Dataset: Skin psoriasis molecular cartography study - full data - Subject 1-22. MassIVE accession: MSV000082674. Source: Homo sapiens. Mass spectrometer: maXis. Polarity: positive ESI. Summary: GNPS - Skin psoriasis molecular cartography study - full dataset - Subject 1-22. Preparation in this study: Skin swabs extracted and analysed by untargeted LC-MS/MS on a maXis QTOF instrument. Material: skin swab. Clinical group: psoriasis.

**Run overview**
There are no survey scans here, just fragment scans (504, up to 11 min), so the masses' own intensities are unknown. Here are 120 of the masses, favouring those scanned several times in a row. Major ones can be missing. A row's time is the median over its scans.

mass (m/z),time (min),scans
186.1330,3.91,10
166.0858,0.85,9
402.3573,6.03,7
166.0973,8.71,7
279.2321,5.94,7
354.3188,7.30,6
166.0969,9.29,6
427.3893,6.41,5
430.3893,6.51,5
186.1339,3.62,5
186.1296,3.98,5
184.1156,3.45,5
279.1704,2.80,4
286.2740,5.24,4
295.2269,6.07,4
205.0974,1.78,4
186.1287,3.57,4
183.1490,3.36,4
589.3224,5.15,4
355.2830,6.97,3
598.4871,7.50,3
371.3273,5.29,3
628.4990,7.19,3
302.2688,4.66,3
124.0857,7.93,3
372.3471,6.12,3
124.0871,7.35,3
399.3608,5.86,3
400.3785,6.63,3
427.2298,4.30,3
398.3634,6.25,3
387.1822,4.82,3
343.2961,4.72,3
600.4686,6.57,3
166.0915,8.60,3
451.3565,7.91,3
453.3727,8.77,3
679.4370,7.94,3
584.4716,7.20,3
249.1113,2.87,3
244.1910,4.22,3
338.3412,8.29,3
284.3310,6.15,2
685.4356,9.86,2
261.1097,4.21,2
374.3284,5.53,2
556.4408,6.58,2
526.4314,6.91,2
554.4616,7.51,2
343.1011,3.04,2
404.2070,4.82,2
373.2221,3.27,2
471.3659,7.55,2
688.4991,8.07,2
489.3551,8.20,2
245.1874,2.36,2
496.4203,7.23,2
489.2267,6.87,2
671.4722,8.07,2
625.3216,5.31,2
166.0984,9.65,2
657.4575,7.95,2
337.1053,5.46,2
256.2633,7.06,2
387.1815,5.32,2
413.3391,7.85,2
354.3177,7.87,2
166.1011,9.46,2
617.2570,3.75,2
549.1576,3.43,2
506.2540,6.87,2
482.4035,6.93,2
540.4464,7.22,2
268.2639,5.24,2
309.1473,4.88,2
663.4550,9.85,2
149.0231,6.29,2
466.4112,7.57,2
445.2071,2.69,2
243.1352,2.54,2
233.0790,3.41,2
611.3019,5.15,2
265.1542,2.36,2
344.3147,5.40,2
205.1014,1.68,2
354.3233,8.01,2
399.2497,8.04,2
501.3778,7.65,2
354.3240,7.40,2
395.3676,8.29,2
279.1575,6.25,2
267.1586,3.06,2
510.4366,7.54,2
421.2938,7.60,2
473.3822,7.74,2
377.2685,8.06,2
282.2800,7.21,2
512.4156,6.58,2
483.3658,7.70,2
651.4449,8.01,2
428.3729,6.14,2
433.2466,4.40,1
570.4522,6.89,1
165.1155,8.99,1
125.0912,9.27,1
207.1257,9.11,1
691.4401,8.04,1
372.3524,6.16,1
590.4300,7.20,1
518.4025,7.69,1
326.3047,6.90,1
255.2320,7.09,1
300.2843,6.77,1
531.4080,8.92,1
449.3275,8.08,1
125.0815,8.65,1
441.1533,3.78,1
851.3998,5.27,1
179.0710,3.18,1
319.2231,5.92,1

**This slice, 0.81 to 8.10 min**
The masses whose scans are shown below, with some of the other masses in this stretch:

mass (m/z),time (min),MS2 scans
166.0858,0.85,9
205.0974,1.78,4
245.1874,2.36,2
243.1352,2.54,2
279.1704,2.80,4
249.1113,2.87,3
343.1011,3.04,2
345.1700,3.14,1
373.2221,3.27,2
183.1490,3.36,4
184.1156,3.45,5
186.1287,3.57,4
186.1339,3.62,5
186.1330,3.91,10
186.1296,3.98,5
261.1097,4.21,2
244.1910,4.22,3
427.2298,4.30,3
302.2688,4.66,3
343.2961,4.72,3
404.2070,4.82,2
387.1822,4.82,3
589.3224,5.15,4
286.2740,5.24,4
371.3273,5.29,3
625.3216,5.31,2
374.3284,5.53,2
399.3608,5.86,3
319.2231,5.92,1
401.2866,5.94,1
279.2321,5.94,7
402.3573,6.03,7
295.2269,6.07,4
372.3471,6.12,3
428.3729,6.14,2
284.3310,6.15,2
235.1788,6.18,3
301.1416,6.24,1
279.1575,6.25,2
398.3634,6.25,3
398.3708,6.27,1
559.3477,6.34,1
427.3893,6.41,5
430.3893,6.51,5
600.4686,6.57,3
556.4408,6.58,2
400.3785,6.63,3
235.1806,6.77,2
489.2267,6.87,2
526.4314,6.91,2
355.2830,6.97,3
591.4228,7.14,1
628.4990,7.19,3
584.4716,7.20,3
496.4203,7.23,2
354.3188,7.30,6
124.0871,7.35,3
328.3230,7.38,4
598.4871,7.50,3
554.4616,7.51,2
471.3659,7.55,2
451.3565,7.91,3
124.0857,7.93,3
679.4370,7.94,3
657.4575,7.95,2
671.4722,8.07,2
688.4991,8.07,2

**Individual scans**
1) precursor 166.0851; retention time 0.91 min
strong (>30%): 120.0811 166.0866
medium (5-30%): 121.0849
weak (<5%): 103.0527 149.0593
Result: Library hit: Phenylalanine; C9H11NO2; [M+H]+; C(c1ccccc1)C(N)C(=O)O.
Fragment ions: 166.0866: precursor; 149.0593: C9H9O2+ (NH3 lost); 120.0811: C8H10N+ (CH2O2 lost)

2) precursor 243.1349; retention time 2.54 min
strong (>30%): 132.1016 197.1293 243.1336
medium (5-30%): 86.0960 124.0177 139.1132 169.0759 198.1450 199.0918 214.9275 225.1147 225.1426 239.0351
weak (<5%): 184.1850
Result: C11H19N2O4+; most likely C11H18N2O4 as [M+H]+. No structure assigned. Class: Carboxylic acids and derivatives.
Fragment ions: 243.1336: precursor; 197.1293: C10H17N2O2+ (CH2O2 lost); 132.1016: C6H14NO2+; 86.0960: C5H12N+
Candidates for C11H18N2O4 [M+H]+, with the chance of each: Pyroglutamylleucine, CC(C)CC(NC(=O)C1CCC(=O)N1)C(=O)O: 0.34; PyroglutamylIsoleucine, CCC(C)C(NC(=O)C1CCC(=O)N1)C(=O)O: 0.13; 2-[(5-oxopyrrolidine-2-carbonyl)amino]hexanoic acid, CCCCC(NC(=O)C1CCC(=O)N1)C(=O)O: 0.04; none of these: 0.49

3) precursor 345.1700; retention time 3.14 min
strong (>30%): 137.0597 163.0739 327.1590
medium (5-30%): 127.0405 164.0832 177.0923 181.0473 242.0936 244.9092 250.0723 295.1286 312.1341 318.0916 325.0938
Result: Composition C20H25O5+; not identified further.
Fragment ions: 327.1590: C20H23O4+ (H2O lost); 312.1341: C19H20O4+•; 242.0936: C15H14O3+•; 164.0832: C10H12O2+•; 163.0739: C10H11O2+; 137.0597: C8H9O2+

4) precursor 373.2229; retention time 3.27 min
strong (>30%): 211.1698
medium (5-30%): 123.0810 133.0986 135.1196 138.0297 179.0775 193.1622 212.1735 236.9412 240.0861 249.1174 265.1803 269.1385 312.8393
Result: C19H33O7+; most likely C19H32O7 as [M+H]+. No structure assigned.
Fragment ions: 269.1385: C14H21O5+; 265.1803: C16H25O3+; 211.1698: C13H23O2+; 123.0810: C8H11O+
Candidates for C19H32O7 [M+H]+, with the chance of each: Megastigm-5-en-4-one 9-glucoside, CC1=C(CCC(C)OC2OC(CO)C(O)C(O)C2O)C(C)(C)CCC1=O: 0.11; none of these: 0.89

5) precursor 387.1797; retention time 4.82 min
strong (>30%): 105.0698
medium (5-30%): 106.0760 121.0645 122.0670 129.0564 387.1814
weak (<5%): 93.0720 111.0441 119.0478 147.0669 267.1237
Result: C22H27O6+; most likely C22H26O6 as [M+H]+. No structure assigned.
Fragment ions: 387.1814: precursor; 267.1237: C14H19O5+; 121.0645: C8H9O+; 119.0478: C8H7O+; 111.0441: C6H7O2+; 105.0698: C8H9+
Candidates for C22H26O6 [M+H]+, with the chance of each: Cc1ccc(C2OC3COC(c4ccc(C)cc4)OC3C(C(O)CO)O2)cc1: 0.51; Cc1ccc(C2OCC(C3OC(c4ccc(C)cc4)OC3C(O)CO)O2)cc1: 0.05; Cc1ccc(C2OCC(C(O)C(O)C3COC(c4ccc(C)cc4)O3)O2)cc1: 0.04; none of these: 0.40

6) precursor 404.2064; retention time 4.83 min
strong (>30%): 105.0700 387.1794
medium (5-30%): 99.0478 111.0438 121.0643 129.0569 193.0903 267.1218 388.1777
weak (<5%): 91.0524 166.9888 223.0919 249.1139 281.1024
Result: Elutes with scan 5, and together they fit one molecule, C22H26O6, as [M+H]+ there and [M+NH4]+ here. That would make the ion C22H30NO6+.
Fragment ions: 388.1777: C21H26NO6+ (CH4 lost); 387.1794: C22H27O6+ (NH3 lost); 281.1024: C14H17O6+; 267.1218: C14H19O5+; 121.0643: C8H9O+; 111.0438: C6H7O2+; 105.0700: C8H9+
Candidates for C22H26O6 [M+NH4]+, with the chance of each: Cc1ccc(C2OC3COC(c4ccc(C)cc4)OC3C(C(O)CO)O2)cc1: 0.47; Cc1cccc(C2OC3COC(c4cccc(C)c4)OC3C(C(O)CO)O2)c1: 0.06; Cc1ccccc1C1OC2COC(c3ccccc3C)OC2C(C(O)CO)O1: 0.05; Cc1ccc(C2OCC(C3OC(c4ccc(C)cc4)OC3C(O)CO)O2)cc1: 0.04; none of these: 0.38

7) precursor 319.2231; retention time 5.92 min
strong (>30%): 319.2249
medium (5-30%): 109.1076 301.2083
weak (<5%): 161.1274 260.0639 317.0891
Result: Ion formula probably C18H32NaO3+. A better scan would help confirm this.

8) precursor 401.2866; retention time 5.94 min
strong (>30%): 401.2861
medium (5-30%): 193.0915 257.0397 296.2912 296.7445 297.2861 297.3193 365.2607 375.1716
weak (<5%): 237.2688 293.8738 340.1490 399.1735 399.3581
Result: Composition C20H42NaO6+; not identified further. This ion alone may not settle the call.

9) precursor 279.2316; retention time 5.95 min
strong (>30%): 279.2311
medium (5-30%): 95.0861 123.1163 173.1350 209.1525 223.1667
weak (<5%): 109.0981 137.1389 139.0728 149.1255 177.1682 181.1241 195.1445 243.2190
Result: Composition C18H31O2+; not identified further.

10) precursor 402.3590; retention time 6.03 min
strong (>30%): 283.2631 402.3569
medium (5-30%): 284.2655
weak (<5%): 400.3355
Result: Tentatively 2-hexadecanoyloxyethyl-bis(2-hydroxyethyl)-methylazanium, CCCCCCCCCCCCCCCC(=O)OCC[N+](C)(CCO)CCO or a related isomer (C23H48NO4, [M]+). A better scan would help confirm this.
Fragment ions: 402.3569: precursor; 283.2631: C18H35O2+

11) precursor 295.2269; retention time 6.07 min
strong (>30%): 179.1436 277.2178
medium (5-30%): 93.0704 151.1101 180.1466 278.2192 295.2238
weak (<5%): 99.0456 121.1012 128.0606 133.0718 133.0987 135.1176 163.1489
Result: C18H31O3+; most likely C18H30O3 as [M+H]+. No structure assigned.
Fragment ions: 295.2238: precursor; 277.2178: C18H29O2+ (H2O lost); 179.1436: C12H19O+; 163.1489: C12H19+; 135.1176: C10H15+; 121.1012: C9H13+; 93.0704: C7H9+

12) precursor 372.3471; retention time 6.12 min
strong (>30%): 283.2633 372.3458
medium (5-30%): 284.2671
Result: Composition C22H46NO3+; not identified further. A better scan would help confirm this.
Fragment ions: 372.3458: precursor; 283.2633: C18H35O2+ (C4H11NO lost)

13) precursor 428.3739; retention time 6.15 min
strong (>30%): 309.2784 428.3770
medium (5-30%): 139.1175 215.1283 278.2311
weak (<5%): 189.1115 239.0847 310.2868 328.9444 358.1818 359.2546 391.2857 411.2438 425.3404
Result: Formula candidates: C25H50NO4+, score 0.88. If C25H50NO4+: peaks explained: 309.2784 C20H37O2+, 278.2311 C14H32NO4+, 215.1283 C11H19O4+, 189.1115 C9H17O4+. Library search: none.

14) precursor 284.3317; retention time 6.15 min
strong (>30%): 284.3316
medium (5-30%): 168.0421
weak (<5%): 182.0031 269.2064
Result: Ion formula probably C19H42N+.

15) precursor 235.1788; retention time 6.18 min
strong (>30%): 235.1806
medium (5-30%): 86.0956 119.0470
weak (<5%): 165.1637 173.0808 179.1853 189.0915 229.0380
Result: Ion formula probably C14H23N2O+. A better scan would help confirm this.

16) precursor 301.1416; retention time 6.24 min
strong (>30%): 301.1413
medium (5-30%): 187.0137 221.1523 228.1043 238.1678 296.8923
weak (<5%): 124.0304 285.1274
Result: Ion formula probably C16H22NaO4+. A better scan would help confirm this.

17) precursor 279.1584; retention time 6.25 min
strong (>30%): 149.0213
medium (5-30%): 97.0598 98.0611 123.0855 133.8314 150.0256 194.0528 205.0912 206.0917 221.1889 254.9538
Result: Tentatively Dibutyl phthalate, CCCCOC(=O)c1ccccc1C(=O)OCCCC or a related isomer (C16H22O4, [M+H]+). Much of the strong signal is not assigned to this ion.

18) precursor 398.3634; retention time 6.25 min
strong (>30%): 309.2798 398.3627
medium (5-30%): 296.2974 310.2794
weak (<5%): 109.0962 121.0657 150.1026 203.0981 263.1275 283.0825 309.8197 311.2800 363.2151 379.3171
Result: Composition C24H48NO3+; not identified further. A better scan would help confirm this.
Fragment ions: 398.3627: precursor; 309.2798: C20H37O2+ (C4H11NO lost)

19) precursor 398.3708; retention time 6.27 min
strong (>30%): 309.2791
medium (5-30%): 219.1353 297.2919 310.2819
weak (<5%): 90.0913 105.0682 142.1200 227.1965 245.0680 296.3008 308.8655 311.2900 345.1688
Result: Formula candidates: C23H48N3O2+, score 0.08. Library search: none.

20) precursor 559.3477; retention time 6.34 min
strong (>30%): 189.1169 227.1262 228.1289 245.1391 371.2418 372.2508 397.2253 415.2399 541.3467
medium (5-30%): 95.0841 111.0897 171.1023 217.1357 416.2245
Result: Ion formula probably C29H51O10+. A better scan would help confirm this. Much of the strong signal is not assigned to this ion.

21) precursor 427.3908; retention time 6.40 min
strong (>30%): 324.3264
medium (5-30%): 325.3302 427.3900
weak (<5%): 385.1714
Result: Tentatively carboxymethyl-dimethyl-[3-(octadecanoylamino)propyl]azanium, CCCCCCCCCCCCCCCCCC(=O)NCCC[N+](C)(C)CC(=O)[O-] or a related isomer (C25H50N2O3, [M+H]+).
Fragment ions: 427.3900: precursor; 324.3264: C21H42NO+

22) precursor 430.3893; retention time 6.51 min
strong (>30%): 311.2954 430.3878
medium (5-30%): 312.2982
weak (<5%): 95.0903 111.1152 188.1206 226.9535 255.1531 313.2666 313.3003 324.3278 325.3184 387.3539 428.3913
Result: Ion formula probably C25H52NO4+. A better scan would help confirm this.
Fragment ions: 430.3878: precursor; 311.2954: C20H39O2+

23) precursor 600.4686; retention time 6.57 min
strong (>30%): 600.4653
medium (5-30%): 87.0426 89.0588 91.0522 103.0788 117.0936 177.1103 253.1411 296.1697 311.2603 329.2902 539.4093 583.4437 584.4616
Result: Composition C30H66NO10+; not identified further.

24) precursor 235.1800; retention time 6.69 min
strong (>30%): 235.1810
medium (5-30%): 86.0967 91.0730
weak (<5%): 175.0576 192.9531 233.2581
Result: C14H23N2O+; most likely C14H22N2O as [M+H]+. No structure assigned.
Fragment ions: 235.1810: precursor; 86.0967: C5H12N+

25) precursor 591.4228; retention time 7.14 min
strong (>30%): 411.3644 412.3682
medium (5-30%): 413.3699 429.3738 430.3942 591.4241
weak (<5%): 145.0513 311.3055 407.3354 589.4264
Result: C35H59O7+; most likely C35H58O7 as [M+H]+. No structure assigned.
Fragment ions: 591.4241: precursor; 429.3738: C29H49O2+; 411.3644: C29H47O+
Candidates for C35H58O7 [M+H]+, with the chance of each: CCC(CCC(C)C1CCC2C3C(=O)C=C4CC(OC5OC(CO)C(O)C(O)C5O)CCC4(C)C3CCC12C)C(C)C: 0.47; none of these: 0.53

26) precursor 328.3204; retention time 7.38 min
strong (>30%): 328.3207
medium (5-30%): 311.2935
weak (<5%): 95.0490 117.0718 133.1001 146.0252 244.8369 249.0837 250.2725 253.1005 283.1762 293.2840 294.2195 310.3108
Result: Composition C20H42NO2+; not identified further.
Fragment ions: 328.3207: precursor; 311.2935: C20H39O2+ (NH3 lost); 310.3108: C20H40NO+ (H2O lost); 293.2840: C20H37O+ (H2O + NH3 lost); 133.1001: C10H13+; 95.0490: C6H7O+
Candidates for C20H41NO2 [M+H]+, with the chance of each: N-hexadecyl-4-hydroxybutanamide, CCCCCCCCCCCCCCCCNC(=O)CCCO: 0.09; NAE 18:0, CCCCCCCCCCCCCCCCCC(=O)NCCO: 0.08; 6-hydroxy-N-tetradecylhexanamide, CCCCCCCCCCCCCCNC(=O)CCCCCO: 0.07; none of these: 0.76

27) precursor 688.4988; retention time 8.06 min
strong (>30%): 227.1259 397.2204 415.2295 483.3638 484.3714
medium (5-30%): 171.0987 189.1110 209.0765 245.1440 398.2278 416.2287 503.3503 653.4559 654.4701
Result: Composition C37H70NO10+; not identified further. Class: Glycerolipids.
Fragment ions: 654.4701: C37H66O9+•; 483.3638: C28H51O6+; 416.2287: C20H34NO8+; 415.2295: C21H35O8+; 398.2278: C21H34O7+•; 227.1259: C12H19O4+; 189.1110: C9H17O4+

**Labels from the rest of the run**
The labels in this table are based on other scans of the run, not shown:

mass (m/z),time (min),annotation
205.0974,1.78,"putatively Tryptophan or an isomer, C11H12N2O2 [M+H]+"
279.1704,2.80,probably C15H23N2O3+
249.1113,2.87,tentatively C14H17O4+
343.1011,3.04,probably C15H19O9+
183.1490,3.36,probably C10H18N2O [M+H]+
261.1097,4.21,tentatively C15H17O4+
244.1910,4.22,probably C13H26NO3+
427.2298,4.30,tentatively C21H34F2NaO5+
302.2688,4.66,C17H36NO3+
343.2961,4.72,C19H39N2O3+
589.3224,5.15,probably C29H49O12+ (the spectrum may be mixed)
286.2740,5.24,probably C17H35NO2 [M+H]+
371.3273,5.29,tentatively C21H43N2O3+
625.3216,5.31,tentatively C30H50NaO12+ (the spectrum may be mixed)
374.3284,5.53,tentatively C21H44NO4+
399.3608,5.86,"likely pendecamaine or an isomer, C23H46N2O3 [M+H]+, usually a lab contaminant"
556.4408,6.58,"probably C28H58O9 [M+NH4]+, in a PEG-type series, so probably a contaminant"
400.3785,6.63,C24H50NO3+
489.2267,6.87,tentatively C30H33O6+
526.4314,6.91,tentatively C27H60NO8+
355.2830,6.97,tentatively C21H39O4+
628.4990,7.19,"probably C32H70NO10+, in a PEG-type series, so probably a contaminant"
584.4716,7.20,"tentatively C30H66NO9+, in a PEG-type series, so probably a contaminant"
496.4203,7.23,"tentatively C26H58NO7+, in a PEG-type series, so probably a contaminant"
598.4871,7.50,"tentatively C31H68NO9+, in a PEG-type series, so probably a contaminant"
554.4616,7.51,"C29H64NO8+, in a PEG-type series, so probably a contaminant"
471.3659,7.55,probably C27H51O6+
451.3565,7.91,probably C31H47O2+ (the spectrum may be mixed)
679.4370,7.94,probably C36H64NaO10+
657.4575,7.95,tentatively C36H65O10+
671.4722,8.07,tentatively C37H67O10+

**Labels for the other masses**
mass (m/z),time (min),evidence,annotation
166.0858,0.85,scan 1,"putatively Phenylalanine, C9H11NO2 [M+H]+"
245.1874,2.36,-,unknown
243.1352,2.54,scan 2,probably C11H18N2O4 [M+H]+
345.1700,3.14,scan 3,C20H25O5+
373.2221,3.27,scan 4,probably C19H32O7 [M+H]+
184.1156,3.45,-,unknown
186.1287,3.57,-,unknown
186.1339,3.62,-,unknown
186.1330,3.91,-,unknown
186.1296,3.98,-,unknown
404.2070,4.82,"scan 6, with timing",probably [M+NH4]+ of the molecule that gives 387.1822 (C22H26O6)
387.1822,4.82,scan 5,probably C22H26O6 [M+H]+
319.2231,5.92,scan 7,tentatively C18H32NaO3+
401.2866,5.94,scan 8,probably C20H42NaO6+
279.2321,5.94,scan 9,probably C18H31O2+
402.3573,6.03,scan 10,"tentatively 2-hexadecanoyloxyethyl-bis(2-hydroxyethyl)-methylazanium or an isomer, C23H48NO4 [M]+, usually a lab contaminant"
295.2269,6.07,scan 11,probably C18H30O3 [M+H]+
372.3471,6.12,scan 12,probably C22H46NO3+
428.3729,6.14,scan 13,unknown
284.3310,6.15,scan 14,tentatively C19H42N+
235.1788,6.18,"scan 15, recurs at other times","tentatively C14H23N2O+ (perhaps background, or a peak's tail)"
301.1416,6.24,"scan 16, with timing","probably [M+Na]+ of the molecule that gives 279.1575 (tentatively Dibutyl phthalate or an isomer), usually a lab contaminant"
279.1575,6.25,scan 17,"tentatively Dibutyl phthalate or an isomer, C16H22O4 [M+H]+ (the spectrum may be mixed), usually a lab contaminant"
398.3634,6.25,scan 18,probably C24H48NO3+
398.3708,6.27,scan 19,unknown
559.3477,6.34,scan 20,tentatively C29H51O10+ (the spectrum may be mixed)
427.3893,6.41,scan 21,"tentatively carboxymethyl-dimethyl-[3-(octadecanoylamino)propyl]azanium or an isomer, C25H50N2O3 [M+H]+, usually a lab contaminant"
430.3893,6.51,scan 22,tentatively C25H52NO4+
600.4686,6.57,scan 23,"probably C30H66NO10+, in a PEG-type series, so probably a contaminant"
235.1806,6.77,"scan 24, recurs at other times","probably C14H22N2O [M+H]+ (perhaps background, or a peak's tail)"
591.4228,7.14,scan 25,probably C35H58O7 [M+H]+
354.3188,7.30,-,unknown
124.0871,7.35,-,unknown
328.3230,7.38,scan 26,C20H42NO2+
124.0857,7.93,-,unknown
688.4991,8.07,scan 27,C37H70NO10+

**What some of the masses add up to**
- At 4.82 min, 2 masses probably come from one molecule, C22H26O6: 387.1822 [M+H]+ and 404.2070 [M+NH4]+.
- At 6.25 min, 2 masses probably come from one molecule, tentatively Dibutyl phthalate or an isomer (C16H22O4), usually a lab contaminant: 279.1575 [M+H]+ and 301.1416 [M+Na]+.